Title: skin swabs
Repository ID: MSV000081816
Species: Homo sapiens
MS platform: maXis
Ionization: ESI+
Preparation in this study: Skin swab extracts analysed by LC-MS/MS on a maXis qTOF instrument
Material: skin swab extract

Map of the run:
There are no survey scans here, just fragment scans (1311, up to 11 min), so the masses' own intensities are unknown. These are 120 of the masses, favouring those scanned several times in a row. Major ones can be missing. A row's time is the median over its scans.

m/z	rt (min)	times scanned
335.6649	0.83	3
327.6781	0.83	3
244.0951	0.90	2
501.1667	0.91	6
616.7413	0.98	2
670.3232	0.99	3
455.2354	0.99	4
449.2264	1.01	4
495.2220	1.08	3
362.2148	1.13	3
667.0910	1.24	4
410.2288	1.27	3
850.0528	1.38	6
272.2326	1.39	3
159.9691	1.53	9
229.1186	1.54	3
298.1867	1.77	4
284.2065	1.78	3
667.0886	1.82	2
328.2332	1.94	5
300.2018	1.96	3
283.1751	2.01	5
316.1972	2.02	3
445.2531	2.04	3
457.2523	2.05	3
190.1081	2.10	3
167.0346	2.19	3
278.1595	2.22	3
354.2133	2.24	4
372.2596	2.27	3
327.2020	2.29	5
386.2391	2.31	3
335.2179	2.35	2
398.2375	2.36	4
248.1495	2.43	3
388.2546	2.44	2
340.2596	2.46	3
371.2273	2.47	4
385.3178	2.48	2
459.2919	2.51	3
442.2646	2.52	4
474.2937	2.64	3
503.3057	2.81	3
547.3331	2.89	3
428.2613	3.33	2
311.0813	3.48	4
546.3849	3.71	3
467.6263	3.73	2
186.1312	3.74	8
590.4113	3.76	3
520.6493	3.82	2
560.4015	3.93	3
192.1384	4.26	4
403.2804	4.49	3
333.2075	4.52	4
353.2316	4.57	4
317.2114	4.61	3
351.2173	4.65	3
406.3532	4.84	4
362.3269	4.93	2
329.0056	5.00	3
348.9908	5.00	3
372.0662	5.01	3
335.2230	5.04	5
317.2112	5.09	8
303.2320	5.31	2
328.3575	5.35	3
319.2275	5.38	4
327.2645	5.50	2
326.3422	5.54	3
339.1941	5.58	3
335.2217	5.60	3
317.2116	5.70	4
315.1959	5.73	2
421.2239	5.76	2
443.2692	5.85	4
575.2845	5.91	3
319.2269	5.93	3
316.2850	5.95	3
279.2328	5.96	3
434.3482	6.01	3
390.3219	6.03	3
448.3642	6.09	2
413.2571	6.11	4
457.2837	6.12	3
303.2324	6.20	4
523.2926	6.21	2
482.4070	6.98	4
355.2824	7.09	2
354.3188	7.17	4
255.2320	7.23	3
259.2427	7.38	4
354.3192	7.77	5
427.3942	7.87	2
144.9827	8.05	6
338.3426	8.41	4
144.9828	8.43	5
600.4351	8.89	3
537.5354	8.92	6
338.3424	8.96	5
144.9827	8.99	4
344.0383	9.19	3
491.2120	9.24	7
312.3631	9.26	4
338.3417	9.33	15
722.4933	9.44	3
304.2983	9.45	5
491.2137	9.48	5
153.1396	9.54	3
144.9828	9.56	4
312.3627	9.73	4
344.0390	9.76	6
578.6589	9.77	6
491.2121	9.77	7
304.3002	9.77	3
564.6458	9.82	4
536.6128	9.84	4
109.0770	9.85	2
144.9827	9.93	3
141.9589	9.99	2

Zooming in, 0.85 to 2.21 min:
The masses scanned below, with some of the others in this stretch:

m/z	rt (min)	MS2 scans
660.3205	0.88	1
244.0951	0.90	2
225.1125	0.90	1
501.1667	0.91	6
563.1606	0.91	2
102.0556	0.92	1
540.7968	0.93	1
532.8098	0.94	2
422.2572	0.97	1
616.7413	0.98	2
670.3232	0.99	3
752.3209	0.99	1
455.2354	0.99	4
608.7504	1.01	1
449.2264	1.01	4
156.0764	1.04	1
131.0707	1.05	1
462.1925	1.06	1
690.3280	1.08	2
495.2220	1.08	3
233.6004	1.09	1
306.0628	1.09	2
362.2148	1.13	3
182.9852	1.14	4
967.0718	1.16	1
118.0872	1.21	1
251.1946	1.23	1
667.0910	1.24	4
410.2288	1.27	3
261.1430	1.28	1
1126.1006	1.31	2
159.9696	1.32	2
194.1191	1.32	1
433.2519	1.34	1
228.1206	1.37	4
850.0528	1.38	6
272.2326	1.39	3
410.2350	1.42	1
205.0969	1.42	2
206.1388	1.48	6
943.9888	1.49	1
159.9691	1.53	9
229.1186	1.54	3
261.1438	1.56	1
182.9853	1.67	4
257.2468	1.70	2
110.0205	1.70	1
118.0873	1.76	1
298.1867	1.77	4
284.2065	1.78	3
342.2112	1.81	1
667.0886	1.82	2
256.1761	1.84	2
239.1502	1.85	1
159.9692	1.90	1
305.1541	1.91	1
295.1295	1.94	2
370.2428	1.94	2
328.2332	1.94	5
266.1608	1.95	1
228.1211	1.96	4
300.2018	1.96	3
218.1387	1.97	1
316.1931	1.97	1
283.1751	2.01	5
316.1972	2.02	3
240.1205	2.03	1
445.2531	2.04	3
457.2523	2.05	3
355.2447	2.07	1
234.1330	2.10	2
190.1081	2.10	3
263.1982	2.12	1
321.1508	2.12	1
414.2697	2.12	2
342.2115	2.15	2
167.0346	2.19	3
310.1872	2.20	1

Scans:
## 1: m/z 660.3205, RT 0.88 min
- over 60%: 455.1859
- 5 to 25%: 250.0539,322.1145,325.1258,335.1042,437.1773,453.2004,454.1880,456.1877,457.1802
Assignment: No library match. Candidate ion formulas, none certain: C31H50NO14+ 0.21.

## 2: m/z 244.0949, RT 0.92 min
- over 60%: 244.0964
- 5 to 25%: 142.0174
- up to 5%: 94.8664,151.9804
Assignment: Best ion formula, uncertain: C9H19KNO4+. This ion alone may not settle the call. Confidence 0.52.

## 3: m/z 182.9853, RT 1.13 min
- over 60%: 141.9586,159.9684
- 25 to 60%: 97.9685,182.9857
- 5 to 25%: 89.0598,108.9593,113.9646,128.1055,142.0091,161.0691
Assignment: Reads as inorganic or metal-containing ion. Confidence 0.80.

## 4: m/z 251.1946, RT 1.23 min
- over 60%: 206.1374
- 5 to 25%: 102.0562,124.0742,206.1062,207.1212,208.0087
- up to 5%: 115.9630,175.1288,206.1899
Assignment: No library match. Candidate ion formulas, none certain: C11H27N2O4+ 0.13. Neutral losses: C2H7N to 206.1374.

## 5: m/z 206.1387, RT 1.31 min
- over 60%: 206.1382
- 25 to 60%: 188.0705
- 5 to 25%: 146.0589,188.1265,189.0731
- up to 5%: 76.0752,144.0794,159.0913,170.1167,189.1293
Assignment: The ion is C9H20NO4+. This scan alone may not settle the call.

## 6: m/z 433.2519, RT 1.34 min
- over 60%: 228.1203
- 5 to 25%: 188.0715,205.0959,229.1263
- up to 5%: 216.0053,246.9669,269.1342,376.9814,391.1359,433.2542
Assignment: [2M+Na]+ of C9H19NO4, probably Dexpanthenol, CC(C)(CO)C(O)C(=O)NCCCO. This ion alone may not settle the call. Confidence 0.74.

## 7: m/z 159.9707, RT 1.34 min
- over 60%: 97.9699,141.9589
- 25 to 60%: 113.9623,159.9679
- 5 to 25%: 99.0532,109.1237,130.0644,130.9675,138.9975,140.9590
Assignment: Best ion formula, uncertain: C4H2NO4S+. This scan alone may not settle the call. Confidence 0.80.

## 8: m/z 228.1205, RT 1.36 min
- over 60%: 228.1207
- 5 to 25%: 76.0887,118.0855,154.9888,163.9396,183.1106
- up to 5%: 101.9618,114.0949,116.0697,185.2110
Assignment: Best ion formula, uncertain: C9H19NNaO4+. This ion alone may not settle the call.

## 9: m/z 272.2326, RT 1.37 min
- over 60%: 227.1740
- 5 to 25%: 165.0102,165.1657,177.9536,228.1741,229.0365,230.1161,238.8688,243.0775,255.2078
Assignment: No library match. Candidate ion formulas, none certain: C14H30N3O2+ 0.43. Neutral losses: C2H7N to 227.1740.

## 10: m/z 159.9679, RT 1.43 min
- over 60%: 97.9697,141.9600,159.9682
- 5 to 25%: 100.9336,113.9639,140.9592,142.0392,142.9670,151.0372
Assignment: Peaks explained: 141.9600 C4NO3S+, 113.9639 C3NO2S+, 97.9697 C3NOS+. Best ion formula, uncertain: C4H2NO4S+. Confidence 0.82.

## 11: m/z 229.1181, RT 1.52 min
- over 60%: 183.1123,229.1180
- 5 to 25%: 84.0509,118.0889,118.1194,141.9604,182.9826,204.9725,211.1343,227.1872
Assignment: The ion is C10H17N2O4+. This scan alone may not settle the call.

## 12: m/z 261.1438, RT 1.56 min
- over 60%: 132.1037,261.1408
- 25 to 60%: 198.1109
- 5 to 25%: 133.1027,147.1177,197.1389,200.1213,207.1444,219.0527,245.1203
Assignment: The ion is C11H21N2O5+. This scan alone may not settle the call.

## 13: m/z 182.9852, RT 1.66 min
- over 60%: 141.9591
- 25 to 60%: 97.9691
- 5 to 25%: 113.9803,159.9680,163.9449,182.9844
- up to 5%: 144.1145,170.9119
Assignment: Reads as inorganic or metal-containing ion. This scan alone may not settle the call. Confidence 0.78.

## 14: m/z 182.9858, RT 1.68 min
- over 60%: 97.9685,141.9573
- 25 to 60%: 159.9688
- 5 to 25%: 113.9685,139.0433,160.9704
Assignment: Reads as inorganic or metal-containing ion. Confidence 0.80.

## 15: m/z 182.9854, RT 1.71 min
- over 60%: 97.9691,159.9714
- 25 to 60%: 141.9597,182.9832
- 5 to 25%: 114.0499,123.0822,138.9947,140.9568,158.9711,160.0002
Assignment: Probably not a sample metabolite as such: iron adduct ion, FeC5H7N2O2+. Confidence 0.70.

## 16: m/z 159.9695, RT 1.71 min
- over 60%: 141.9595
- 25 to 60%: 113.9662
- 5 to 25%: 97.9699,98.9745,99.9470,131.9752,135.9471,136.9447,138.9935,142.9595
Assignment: Reads as inorganic or metal-containing ion. Confidence 0.80.

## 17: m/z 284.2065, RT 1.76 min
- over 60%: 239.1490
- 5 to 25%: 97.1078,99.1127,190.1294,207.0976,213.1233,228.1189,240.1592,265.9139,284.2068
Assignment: The ion is C12H30NO6+. This scan alone may not settle the call. Much of the strong signal is not assigned to this ion.

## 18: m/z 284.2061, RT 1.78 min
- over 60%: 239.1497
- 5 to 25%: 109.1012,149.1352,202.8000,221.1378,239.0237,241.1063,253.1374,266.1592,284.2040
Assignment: Ion C12H30NO6+, likely [M+NH4]+ of C12H26O6; structure open. Confidence 0.84. Class: Organooxygen compounds. This scan alone may not settle the call.
Candidates for C12H26O6 [M+NH4]+, with the chance of each: 3,6,9,12,15-Pentaoxaheptadecan-1-ol, CCOCCOCCOCCOCCOCCO: 44%; other: 56%

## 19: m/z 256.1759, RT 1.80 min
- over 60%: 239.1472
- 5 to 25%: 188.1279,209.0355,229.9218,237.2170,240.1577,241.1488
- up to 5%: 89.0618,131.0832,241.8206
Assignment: [M+NH4]+ of C10H22O6, probably pentaethylene glycol, OCCOCCOCCOCCOCCO. This scan alone may not settle the call. Confidence 0.82.
Candidates for C10H22O6 [M+NH4]+, with the chance of each: pentaethylene glycol, OCCOCCOCCOCCOCCO: 82%; other: 18%

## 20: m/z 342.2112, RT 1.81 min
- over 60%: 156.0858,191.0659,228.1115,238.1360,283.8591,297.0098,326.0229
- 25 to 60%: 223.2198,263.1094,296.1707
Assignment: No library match. No confident formula. Neutral losses: C2H6O to 296.1707.

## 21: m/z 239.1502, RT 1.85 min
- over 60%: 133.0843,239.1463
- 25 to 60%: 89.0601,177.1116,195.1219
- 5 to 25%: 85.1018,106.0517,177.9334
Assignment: Appears at about the same time as scan 19, and the two masses fit one molecule, C10H22O6, as [M+NH4]+ there and [M+H]+ here. [M+H]+ of C10H22O6, probably pentaethylene glycol, OCCOCCOCCOCCOCCO. Confidence 0.89.
Candidates for C10H22O6 [M+H]+, with the chance of each: pentaethylene glycol, OCCOCCOCCOCCOCCO: 89%; other: 11%

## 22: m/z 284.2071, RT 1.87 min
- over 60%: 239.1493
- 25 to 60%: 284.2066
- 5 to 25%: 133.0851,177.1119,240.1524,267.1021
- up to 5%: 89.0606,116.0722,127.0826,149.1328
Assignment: Ion C12H30NO6+, likely [M+NH4]+ of C12H26O6; structure open. This scan alone may not settle the call. Confidence 0.86.
Candidates for C12H26O6 [M+NH4]+, with the chance of each: 3,6,9,12,15-Pentaoxaheptadecan-1-ol, CCOCCOCCOCCOCCOCCO: 49%; other: 51%

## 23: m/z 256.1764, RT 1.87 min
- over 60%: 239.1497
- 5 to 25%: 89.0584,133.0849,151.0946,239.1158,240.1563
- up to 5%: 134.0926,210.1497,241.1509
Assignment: [M+NH4]+ of C10H22O6, probably pentaethylene glycol, OCCOCCOCCOCCOCCO. Confidence 0.90.
Candidates for C10H22O6 [M+NH4]+, with the chance of each: pentaethylene glycol, OCCOCCOCCOCCOCCO: 90%; other: 10%

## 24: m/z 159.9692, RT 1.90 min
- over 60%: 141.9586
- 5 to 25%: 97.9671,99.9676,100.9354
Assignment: Best ion formula, uncertain: C4H2NO4S+. This scan alone may not settle the call. Confidence 0.80.

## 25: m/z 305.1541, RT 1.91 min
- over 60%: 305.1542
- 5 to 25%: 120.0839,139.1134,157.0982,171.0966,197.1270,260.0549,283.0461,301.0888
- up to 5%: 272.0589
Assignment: The ion is C12H26NaO7+. This ion alone may not settle the call.

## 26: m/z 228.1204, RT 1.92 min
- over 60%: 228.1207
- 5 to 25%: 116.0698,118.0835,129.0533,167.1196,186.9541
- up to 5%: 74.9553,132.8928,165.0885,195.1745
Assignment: Best ion formula, uncertain: C11H18NO4+. This scan alone may not settle the call.

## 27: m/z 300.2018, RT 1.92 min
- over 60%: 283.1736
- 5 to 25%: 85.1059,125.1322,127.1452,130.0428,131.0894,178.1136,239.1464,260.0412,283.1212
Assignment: [M+NH4]+ of C12H26O7, probably Hexaethylene glycol, OCCOCCOCCOCCOCCOCCO. Confidence 0.88. Class: Organooxygen compounds. This scan alone may not settle the call.
Candidates for C12H26O7 [M+NH4]+, with the chance of each: Hexaethylene glycol, OCCOCCOCCOCCOCCOCCO: 88%; other: 12%

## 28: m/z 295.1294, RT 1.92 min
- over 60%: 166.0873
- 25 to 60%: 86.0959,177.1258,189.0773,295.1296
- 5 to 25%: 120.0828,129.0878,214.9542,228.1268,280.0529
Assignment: [M+H]+ of C14H18N2O5; probably Glutamylphenylalanine, NC(CCC(=O)NC(Cc1ccccc1)C(=O)O)C(=O)O or a near isomer. Confidence 0.86. Class: Carboxylic acids and derivatives. This scan alone may not settle the call.
Candidates for C14H18N2O5 [M+H]+, with the chance of each: Glutamylphenylalanine, NC(CCC(=O)NC(Cc1ccccc1)C(=O)O)C(=O)O: 39%; 4-amino-4-[(1-carboxy-2-phenylethyl)carbamoyl]butanoic acid, NC(CCC(=O)O)C(=O)NC(Cc1ccccc1)C(=O)O: 5%; other: 56%

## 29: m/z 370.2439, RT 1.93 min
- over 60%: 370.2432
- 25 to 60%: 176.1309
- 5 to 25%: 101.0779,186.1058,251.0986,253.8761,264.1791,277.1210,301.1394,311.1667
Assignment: Best ion formula, uncertain: C16H36NO8+. This scan alone may not settle the call.

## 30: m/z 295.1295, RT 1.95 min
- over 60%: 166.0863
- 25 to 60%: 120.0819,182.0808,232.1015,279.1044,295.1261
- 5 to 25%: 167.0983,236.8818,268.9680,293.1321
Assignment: [M+H]+ of C14H18N2O5; best candidate, uncertain: Glutamylphenylalanine, NC(CCC(=O)NC(Cc1ccccc1)C(=O)O)C(=O)O. Confidence 0.66.
Candidates for C14H18N2O5 [M+H]+, with the chance of each: Glutamylphenylalanine, NC(CCC(=O)NC(Cc1ccccc1)C(=O)O)C(=O)O: 66%; 4-amino-4-[(1-carboxy-2-phenylethyl)carbamoyl]butanoic acid, NC(CCC(=O)O)C(=O)NC(Cc1ccccc1)C(=O)O: 5%; other: 29%

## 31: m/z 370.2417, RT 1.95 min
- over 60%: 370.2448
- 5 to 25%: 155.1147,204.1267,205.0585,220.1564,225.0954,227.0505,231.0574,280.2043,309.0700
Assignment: Best ion formula, uncertain: C16H36NO8+. This scan alone may not settle the call.

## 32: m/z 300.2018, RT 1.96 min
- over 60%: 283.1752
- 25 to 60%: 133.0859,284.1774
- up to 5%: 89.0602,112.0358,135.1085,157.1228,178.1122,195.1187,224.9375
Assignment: Best ion formula, uncertain: C12H30NO7+. This ion alone may not settle the call. Confidence 0.81.

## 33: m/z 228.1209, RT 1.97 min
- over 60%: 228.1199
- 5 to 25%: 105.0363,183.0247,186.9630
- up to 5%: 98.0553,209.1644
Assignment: Best ion formula, uncertain: C9H19NNaO4+. This ion alone may not settle the call.

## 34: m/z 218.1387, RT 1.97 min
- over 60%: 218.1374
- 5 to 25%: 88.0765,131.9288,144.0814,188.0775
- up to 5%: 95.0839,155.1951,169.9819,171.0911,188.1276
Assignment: Best ion formula, uncertain: C10H20NO4+. This scan alone may not settle the call.

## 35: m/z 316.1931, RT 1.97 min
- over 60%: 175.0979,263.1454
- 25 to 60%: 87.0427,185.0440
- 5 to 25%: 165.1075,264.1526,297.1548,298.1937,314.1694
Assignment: Best ion formula, uncertain: C19H26NO3+. This scan alone may not settle the call. Confidence 0.55.

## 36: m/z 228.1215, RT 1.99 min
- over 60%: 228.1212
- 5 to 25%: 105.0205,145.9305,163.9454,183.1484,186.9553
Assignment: Best ion formula, uncertain: C9H19NNaO4+. This ion alone may not settle the call.

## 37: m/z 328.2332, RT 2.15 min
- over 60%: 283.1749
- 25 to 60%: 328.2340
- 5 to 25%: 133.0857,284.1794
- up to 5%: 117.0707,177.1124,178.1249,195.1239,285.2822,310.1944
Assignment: [M+NH4]+ of C14H30O7; best candidate, uncertain: CCOCCOCCOCCOCCOCCOCCO. This scan alone may not settle the call. Confidence 0.57.
Candidates for C14H30O7 [M+NH4]+, with the chance of each: CCOCCOCCOCCOCCOCCOCCO: 57%; other: 43%

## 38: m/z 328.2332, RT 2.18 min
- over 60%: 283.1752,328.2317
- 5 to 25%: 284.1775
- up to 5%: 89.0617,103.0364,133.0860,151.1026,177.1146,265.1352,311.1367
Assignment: [M+NH4]+ of C14H30O7; best candidate, uncertain: CCOCCOCCOCCOCCOCCOCCO. Confidence 0.57. Class: Organooxygen compounds. This scan alone may not settle the call.
Candidates for C14H30O7 [M+NH4]+, with the chance of each: CCOCCOCCOCCOCCOCCOCCO: 57%; other: 43%

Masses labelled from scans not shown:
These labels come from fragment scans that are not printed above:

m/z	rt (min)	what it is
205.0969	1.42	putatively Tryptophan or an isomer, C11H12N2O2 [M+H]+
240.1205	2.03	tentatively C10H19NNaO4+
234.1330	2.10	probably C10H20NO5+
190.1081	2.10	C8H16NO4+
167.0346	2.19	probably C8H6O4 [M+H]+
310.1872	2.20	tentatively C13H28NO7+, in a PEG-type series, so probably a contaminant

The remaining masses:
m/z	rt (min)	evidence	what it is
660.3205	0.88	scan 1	not assigned
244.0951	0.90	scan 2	tentatively C9H19KNO4+
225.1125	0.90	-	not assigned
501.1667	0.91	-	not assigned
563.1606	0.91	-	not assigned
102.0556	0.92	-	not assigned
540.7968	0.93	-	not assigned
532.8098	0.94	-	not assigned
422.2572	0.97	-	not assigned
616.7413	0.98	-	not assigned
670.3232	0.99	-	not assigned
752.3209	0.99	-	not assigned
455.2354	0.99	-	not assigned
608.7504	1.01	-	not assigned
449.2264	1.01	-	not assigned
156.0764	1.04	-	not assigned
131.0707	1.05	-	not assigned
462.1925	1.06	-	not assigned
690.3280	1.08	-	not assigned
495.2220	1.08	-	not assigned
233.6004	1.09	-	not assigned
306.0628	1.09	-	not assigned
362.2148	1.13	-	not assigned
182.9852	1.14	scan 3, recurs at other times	probably an inorganic or metal-containing ion (perhaps background, or a peak's tail)
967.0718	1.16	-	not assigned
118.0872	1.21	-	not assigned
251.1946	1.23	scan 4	not assigned
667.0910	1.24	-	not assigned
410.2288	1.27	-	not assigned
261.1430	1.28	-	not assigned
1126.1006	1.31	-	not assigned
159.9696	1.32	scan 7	tentatively C4H2NO4S+
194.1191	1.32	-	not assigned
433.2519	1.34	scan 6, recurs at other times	likely Dexpanthenol, C9H19NO4 [2M+Na]+ (perhaps background, or a peak's tail)
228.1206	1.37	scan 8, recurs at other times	tentatively C9H19NNaO4+ (perhaps background, or a peak's tail)
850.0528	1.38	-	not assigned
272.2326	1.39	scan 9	not assigned
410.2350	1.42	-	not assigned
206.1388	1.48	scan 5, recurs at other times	probably C9H20NO4+ (perhaps background, or a peak's tail)
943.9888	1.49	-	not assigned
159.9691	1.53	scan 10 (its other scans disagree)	tentatively C4H2NO4S+
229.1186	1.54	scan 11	probably C10H17N2O4+
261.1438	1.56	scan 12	probably C11H21N2O5+
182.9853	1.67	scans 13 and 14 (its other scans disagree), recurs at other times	probably an inorganic or metal-containing ion (perhaps background, or a peak's tail)
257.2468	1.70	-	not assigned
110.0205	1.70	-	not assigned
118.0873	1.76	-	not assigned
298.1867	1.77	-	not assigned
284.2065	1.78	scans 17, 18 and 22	probably C12H26O6 [M+NH4]+, in a PEG-type series, so probably a contaminant
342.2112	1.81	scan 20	not assigned
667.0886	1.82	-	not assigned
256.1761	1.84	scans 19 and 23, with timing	probably [M+NH4]+ of the molecule that gives 239.1502 (likely pentaethylene glycol), usually a lab contaminant
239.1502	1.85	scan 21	likely pentaethylene glycol, C10H22O6 [M+H]+, usually a lab contaminant
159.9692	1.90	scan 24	tentatively C4H2NO4S+
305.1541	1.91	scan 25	probably C12H26NaO7+
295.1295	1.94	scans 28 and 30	likely Glutamylphenylalanine or an isomer, C14H18N2O5 [M+H]+
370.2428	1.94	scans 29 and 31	tentatively C16H36NO8+, in a PEG-type series, so probably a contaminant
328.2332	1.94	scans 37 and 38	tentatively CCOCCOCCOCCOCCOCCOCCO, C14H30O7 [M+NH4]+, usually a lab contaminant
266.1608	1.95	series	probably an ethoxylated polymer, one of a series with steps of C2H4O
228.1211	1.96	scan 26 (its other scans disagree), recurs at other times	tentatively C11H18NO4+ (perhaps background, or a peak's tail)
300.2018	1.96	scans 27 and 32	likely Hexaethylene glycol, C12H26O7 [M+NH4]+, usually a lab contaminant
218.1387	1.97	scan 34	tentatively C10H20NO4+
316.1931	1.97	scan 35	tentatively C19H26NO3+
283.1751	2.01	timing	probably [M+H]+ of the molecule that gives 300.2018 (likely Hexaethylene glycol), usually a lab contaminant
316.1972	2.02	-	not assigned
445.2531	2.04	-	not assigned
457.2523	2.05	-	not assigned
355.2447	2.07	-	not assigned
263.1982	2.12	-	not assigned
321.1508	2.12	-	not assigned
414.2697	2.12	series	probably an ethoxylated polymer, one of a series with steps of C2H4O
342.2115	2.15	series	probably an ethoxylated polymer, one of a series with steps of C2H4O

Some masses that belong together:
- At 1.85 min, 2 masses probably come from one molecule, likely pentaethylene glycol (C10H22O6), usually a lab contaminant: 239.1502 [M+H]+ and 256.1761 [M+NH4]+.
- At 1.96 min, 2 masses probably come from one molecule, likely Hexaethylene glycol (C12H26O7), usually a lab contaminant: 300.2018 [M+NH4]+ and 283.1751 [M+H]+.